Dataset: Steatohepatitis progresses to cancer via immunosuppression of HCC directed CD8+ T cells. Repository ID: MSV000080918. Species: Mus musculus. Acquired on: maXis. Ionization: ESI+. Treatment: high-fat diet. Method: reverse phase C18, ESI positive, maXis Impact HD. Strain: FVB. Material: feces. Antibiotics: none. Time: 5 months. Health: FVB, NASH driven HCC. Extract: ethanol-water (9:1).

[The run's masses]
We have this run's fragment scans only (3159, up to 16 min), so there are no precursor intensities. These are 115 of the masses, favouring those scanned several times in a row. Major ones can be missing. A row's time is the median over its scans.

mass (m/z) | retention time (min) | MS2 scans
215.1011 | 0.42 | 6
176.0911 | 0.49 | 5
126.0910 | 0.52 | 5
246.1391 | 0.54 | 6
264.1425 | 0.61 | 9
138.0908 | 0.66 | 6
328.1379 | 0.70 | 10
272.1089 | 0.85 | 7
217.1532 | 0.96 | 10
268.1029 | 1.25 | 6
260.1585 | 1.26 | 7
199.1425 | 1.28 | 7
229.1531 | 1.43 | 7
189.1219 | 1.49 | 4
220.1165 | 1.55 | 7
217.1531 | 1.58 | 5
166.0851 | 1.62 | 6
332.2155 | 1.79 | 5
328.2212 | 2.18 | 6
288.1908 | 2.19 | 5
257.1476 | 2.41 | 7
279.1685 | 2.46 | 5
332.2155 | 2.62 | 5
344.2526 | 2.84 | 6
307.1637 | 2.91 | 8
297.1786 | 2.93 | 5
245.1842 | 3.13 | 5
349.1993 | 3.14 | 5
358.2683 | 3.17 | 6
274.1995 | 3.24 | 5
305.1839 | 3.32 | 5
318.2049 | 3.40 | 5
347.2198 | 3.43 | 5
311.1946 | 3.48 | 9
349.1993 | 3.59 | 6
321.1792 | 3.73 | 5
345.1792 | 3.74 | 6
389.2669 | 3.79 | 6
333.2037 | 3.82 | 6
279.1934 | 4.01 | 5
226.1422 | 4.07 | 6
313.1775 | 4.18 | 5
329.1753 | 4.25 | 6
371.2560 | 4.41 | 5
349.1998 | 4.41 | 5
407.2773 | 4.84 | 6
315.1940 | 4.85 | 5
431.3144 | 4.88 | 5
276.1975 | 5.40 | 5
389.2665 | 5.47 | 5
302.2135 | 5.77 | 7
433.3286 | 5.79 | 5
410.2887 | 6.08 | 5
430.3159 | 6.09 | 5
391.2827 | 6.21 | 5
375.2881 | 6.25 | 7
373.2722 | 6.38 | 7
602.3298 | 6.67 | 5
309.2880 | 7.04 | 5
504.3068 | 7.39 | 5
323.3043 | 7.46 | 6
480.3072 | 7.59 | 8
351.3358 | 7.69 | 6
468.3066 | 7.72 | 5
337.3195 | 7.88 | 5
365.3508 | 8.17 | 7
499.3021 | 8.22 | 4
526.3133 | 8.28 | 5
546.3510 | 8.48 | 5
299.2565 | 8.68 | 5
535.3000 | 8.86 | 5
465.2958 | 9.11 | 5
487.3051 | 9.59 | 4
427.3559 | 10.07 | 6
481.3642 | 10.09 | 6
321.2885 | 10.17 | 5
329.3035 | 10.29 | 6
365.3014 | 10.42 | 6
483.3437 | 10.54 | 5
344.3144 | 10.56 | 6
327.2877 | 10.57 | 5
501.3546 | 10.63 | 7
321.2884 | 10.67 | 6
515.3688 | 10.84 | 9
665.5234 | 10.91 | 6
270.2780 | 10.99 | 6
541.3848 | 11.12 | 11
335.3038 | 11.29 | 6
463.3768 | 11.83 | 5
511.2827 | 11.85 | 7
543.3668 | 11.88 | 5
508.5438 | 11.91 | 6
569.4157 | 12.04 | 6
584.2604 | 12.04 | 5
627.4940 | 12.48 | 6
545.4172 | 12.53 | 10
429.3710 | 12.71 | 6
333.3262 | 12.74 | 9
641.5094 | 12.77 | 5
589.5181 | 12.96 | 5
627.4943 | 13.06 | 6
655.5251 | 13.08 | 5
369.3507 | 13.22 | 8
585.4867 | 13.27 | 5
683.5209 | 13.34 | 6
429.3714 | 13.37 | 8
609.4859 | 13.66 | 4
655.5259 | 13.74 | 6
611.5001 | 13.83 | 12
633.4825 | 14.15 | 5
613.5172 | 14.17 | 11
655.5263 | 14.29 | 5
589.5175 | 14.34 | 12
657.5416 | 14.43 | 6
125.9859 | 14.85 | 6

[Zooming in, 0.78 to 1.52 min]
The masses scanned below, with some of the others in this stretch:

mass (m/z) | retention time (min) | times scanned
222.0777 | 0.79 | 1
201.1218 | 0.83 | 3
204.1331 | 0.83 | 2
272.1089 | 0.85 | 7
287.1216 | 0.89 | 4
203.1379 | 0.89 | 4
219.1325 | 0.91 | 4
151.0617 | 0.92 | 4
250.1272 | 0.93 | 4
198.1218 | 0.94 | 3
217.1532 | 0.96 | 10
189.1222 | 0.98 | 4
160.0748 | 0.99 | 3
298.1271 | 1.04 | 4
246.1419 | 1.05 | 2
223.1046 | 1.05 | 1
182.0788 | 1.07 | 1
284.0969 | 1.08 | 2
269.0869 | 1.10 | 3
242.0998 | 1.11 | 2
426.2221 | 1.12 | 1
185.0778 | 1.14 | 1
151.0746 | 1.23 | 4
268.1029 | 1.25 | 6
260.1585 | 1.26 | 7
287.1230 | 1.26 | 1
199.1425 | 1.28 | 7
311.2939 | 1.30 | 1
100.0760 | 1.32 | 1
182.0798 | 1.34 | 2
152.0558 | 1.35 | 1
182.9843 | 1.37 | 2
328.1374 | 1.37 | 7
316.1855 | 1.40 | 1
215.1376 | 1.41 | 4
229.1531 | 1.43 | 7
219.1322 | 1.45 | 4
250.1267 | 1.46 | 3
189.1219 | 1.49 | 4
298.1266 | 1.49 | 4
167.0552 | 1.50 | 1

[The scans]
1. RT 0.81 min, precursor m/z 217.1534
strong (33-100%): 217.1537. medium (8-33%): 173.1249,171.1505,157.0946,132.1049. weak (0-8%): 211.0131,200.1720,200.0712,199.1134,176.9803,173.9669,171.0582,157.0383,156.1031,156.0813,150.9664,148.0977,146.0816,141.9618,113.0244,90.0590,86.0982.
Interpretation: Composition C10H21N2O3+; not identified further. This scan alone may not settle the call.

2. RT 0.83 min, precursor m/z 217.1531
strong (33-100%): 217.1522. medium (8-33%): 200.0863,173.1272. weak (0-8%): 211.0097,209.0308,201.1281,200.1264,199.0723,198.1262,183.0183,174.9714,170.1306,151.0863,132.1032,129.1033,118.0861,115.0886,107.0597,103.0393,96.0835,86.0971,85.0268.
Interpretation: Composition C10H21N2O3+; not identified further. This scan alone may not settle the call.

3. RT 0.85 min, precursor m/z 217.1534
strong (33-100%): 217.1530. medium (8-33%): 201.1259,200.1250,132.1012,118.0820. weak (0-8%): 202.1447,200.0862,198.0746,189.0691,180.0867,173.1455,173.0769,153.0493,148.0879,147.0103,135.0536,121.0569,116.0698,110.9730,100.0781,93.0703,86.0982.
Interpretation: Tentative composition C10H21N2O3+. This scan alone may not settle the call.

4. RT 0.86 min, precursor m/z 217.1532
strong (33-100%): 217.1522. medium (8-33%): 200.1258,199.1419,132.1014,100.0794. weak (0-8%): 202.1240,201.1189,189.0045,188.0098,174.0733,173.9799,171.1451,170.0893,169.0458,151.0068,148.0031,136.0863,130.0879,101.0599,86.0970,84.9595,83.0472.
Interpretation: Ion C10H21N2O3+, likely [M+H]+ of C10H20N2O3; structure open.

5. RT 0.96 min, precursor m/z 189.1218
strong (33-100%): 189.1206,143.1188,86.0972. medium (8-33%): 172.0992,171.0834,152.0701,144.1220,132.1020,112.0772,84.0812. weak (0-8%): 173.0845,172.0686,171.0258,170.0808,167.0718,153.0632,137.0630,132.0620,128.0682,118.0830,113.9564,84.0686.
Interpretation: By mass alone: 84.0812 C5H10N+.

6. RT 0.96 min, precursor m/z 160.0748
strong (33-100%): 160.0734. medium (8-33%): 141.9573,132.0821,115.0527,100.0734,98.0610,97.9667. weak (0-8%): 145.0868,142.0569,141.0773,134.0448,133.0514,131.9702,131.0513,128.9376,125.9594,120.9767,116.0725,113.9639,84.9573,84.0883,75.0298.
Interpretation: Precursor loses CH3NO to 115.0527. By mass alone: 98.0610 C5H8NO+.

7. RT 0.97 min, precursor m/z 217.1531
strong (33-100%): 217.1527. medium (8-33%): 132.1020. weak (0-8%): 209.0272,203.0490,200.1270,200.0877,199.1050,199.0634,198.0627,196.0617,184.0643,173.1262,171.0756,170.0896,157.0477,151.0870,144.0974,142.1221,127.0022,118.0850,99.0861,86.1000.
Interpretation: Tentative composition C10H21N2O3+.

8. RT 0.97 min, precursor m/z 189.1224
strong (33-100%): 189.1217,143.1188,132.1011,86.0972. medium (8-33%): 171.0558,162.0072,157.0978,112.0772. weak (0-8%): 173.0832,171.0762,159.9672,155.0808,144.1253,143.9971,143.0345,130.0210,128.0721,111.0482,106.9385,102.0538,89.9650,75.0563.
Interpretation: Ion C8H17N2O3+, likely [M+H]+ of C8H16N2O3; structure open. Confidence 0.94. Class: Carboxylic acids and derivatives.
Structure candidates for C8H16N2O3 [M+H]+, most likely first: 0.21 Gly-Ile, CCC(C)C(NC(=O)CN)C(=O)O | 0.08 Gly-Leu, CC(C)CC(NC(=O)CN)C(=O)O | 0.71 none of these
Peak assignments: 75.0563 = C2H7N2O+ | 86.0972 = C5H12N+ | 102.0538 = C4H8NO2+ | 132.1011 = C6H14NO2+ | 155.0808 = C7H11N2O2+ | 157.0978 = C7H13N2O2+ | 189.1217 = precursor

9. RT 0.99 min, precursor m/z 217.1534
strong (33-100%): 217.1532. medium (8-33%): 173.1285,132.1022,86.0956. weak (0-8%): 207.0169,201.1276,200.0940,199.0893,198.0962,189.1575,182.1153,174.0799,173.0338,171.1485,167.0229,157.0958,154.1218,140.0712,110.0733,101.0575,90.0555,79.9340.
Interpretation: Ion C10H21N2O3+, likely [M+H]+ of C10H20N2O3; structure open.

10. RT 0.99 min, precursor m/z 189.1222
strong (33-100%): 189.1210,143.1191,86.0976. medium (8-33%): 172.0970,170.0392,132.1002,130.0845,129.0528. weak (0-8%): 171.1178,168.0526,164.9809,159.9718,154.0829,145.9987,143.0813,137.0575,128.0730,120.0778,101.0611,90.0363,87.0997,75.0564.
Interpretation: Ion C8H17N2O3+, likely [M+H]+ of C8H16N2O3; structure open.

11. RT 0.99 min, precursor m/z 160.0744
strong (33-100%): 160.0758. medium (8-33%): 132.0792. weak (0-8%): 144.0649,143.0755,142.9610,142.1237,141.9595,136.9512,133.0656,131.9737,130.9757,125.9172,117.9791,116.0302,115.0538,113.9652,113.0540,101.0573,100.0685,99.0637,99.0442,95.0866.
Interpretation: Ion C10H10NO+, likely [M+H]+ of C10H9NO; structure open.

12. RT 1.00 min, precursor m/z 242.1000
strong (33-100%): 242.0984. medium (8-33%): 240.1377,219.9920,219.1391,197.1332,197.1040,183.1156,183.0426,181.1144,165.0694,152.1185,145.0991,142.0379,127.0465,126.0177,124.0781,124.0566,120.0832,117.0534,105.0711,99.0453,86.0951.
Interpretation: Tentative composition C9H17NNaO5+. This ion alone may not settle the call.

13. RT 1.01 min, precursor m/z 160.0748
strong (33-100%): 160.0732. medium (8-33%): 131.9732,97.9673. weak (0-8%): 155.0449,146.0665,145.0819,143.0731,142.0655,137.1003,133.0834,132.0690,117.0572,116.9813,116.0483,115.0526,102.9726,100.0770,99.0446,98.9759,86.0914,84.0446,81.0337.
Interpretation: Precursor loses H2O to 142.0655, CH3NO to 115.0526. By mass alone: 142.0655 C10H8N+, 99.0446 C5H7O2+, 84.0446 C4H6NO+. Commonly read as 84.0446 (glutamate or glutamine fragment), though other structures fit.

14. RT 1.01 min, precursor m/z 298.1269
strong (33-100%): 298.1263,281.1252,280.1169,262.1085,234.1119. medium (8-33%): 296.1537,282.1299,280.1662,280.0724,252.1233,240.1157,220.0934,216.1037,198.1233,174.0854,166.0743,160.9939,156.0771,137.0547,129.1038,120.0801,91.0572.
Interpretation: Ion C14H20NO6+, likely [M+H]+ of C14H19NO6; structure open. Confidence 0.77.
Peak assignments: 120.0801 = C8H10N+ | 234.1119 = C13H16NO3+ | 252.1233 = C13H18NO4+ | 262.1085 = C14H16NO4+ | 280.1169 = C14H18NO5+ | 298.1263 = precursor

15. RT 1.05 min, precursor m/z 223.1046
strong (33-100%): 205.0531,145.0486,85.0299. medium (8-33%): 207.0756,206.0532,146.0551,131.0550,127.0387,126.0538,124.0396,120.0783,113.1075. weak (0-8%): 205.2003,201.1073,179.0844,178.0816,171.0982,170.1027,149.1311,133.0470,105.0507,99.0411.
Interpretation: By mass alone: 113.1075 C6H13N2+.

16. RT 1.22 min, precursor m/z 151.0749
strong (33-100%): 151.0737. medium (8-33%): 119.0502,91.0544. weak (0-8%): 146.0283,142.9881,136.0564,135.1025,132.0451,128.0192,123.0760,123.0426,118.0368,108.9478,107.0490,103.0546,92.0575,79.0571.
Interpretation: Composition C9H11O2+; not identified further.

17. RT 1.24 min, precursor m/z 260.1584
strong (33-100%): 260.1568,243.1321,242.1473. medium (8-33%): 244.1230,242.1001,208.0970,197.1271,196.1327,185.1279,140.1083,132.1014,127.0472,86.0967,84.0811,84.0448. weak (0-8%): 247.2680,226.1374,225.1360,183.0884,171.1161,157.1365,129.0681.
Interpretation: Composition C11H22N3O4+; not identified further. Confidence 0.98. Class: Carboxylic acids and derivatives.
Structure candidates, most likely first: 0.20 Pyroglutamylleucine, CC(C)CC(NC(=O)C1CCC(=O)N1)C(=O)O as [M+NH4]+ | 0.05 CC(C)CC(NC(=O)CCC(N)C(N)=O)C(=O)O as [M+H]+ (in silico) | 0.75 none of these
Peak assignments: 84.0448 = C4H6NO+ | 84.0811 = C5H10N+ | 86.0967 = C5H12N+ | 129.0681 = C10H9+ | 132.1014 = C6H14NO2+ | 185.1279 = C9H17N2O2+ | 197.1271 = C10H17N2O2+ | 242.1473 = C11H20N3O3+ | 243.1321 = C11H19N2O4+ | 260.1568 = precursor

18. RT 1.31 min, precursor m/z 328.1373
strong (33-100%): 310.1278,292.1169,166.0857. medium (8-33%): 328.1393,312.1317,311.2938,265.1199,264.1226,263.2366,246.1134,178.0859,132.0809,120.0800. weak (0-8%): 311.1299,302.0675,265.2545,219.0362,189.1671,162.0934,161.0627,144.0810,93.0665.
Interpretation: Ion C15H22NO7+, likely [M+H]+ of C15H21NO7; structure open. Confidence 0.97. Class: Carboxylic acids and derivatives.
Structure candidates for C15H21NO7 [M+H]+, most likely first: 0.21 O=CC(NC(Cc1ccccc1)C(=O)O)C(O)C(O)C(O)CO | 0.79 none of these
Peak assignments: 120.0800 = C8H10N+ | 132.0809 = C9H10N+ | 144.0810 = C10H10N+ | 166.0857 = C9H12NO2+ | 178.0859 = C10H12NO2+ | 246.1134 = C14H16NO3+ | 264.1226 = C14H18NO4+ | 292.1169 = C15H18NO5+ | 310.1278 = C15H20NO6+ | 328.1393 = precursor

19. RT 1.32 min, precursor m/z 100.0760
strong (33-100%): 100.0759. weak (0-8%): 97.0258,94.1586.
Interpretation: Tentative composition C5H10NO+. May be an in-source fragment.

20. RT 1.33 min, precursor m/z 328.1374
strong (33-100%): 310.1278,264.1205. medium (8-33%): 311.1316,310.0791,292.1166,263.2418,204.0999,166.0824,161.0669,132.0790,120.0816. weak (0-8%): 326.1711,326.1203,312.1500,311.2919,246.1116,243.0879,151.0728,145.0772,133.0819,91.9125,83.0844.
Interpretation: Ion C15H22NO7+, likely [M+H]+ of C15H21NO7; structure open. Confidence 0.82.
Peak assignments: 83.0844 = C6H11+ | 120.0816 = C8H10N+ | 132.0790 = C9H10N+ | 204.0999 = C12H14NO2+ | 246.1116 = C14H16NO3+ | 264.1205 = C14H18NO4+ | 292.1166 = C15H18NO5+ | 310.1278 = C15H20NO6+

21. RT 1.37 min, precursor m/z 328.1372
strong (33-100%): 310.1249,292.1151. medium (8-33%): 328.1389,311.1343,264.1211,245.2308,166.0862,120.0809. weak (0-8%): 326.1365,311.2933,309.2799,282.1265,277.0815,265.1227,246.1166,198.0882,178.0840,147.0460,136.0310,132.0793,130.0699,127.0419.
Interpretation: Ion C15H22NO7+, likely [M+H]+ of C15H21NO7; structure open. Confidence 0.84.
Peak assignments: 120.0809 = C8H10N+ | 132.0793 = C9H10N+ | 166.0862 = C9H12NO2+ | 264.1211 = C14H18NO4+ | 292.1151 = C15H18NO5+ | 310.1249 = C15H20NO6+ | 328.1389 = precursor

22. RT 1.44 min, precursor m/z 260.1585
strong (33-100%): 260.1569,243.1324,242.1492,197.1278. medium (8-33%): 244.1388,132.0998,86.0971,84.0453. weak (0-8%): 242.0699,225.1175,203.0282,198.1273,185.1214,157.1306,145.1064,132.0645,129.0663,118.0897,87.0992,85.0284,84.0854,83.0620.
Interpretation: Ion C11H22N3O4+, likely [M+H]+ of C11H21N3O4; structure open. Confidence 0.96.
Peak assignments: 84.0453 = C4H6NO+ | 85.0284 = C4H5O2+ | 86.0971 = C5H12N+ | 129.0663 = C5H9N2O2+ | 197.1278 = C10H17N2O2+ | 242.1492 = C11H20N3O3+ | 243.1324 = C11H19N2O4+ | 260.1569 = precursor

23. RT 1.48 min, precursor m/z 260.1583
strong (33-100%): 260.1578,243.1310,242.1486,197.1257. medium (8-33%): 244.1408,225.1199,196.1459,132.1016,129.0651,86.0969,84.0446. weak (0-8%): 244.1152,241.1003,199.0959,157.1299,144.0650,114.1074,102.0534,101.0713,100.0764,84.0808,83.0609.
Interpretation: Ion C11H22N3O4+, likely [M+H]+ of C11H21N3O4; structure open. Confidence 0.97.
Peak assignments: 83.0609 = C4H7N2+ | 84.0446 = C4H6NO+ | 84.0808 = C5H10N+ | 86.0969 = C5H12N+ | 101.0713 = C4H9N2O+ | 102.0534 = C4H8NO2+ | 129.0651 = C5H9N2O2+ | 132.1016 = C6H14NO2+ | 199.0959 = C10H15O4+ | 242.1486 = C11H20N3O3+ | 243.1310 = C11H19N2O4+ | 260.1578 = precursor

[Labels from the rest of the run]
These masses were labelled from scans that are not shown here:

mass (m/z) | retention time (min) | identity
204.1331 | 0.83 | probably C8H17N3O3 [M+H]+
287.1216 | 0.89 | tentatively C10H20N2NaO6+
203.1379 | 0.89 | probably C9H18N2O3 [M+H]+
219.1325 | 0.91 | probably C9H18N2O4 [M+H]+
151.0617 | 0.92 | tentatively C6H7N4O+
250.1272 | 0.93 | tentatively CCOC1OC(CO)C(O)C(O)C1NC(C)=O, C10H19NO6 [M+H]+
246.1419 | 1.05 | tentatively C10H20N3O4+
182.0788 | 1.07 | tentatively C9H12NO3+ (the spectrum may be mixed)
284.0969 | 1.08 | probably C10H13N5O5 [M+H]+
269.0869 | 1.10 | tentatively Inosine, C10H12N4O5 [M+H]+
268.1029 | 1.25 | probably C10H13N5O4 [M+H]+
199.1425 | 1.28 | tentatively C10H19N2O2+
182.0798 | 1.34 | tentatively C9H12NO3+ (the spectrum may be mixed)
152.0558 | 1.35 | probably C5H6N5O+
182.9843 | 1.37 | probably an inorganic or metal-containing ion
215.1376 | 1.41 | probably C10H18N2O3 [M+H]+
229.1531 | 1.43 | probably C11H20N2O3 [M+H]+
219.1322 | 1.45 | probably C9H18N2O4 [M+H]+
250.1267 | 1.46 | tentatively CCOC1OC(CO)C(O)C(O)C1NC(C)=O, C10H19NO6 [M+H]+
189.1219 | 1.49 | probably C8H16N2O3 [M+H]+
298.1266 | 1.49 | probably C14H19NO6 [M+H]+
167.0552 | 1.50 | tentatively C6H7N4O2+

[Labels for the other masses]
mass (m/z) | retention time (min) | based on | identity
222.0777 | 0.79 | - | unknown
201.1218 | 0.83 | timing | probably [M+H-H2O]+ of the molecule that gives 219.1325 (C9H18N2O4)
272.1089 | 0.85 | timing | probably [M+Na]+ of the molecule that gives 250.1272 (tentatively CCOC1OC(CO)C(O)C(O)C1NC(C)=O)
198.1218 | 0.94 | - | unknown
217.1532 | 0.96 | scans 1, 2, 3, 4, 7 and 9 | probably C10H20N2O3 [M+H]+
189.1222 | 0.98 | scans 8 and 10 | probably C8H16N2O3 [M+H]+
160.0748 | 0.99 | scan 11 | probably C10H9NO [M+H]+
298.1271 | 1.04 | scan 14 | probably C14H19NO6 [M+H]+
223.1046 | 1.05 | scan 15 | unknown
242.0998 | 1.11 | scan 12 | tentatively C9H17NNaO5+
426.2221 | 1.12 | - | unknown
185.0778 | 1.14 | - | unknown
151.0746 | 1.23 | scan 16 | probably C9H11O2+
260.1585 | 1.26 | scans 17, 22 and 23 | probably C11H21N3O4 [M+H]+
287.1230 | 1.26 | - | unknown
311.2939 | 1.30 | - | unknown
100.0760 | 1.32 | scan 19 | tentatively C5H10NO+
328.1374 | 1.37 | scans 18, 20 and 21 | probably C15H21NO7 [M+H]+
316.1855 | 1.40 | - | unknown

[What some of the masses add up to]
- At 0.91 min, 2 masses probably come from one molecule, C9H18N2O4: 219.1325 [M+H]+ and 201.1218 [M+H-H2O]+.
- At 0.93 min, 2 masses probably come from one molecule, tentatively CCOC1OC(CO)C(O)C(O)C1NC(C)=O (C10H19NO6): 250.1272 [M+H]+ and 272.1089 [M+Na]+.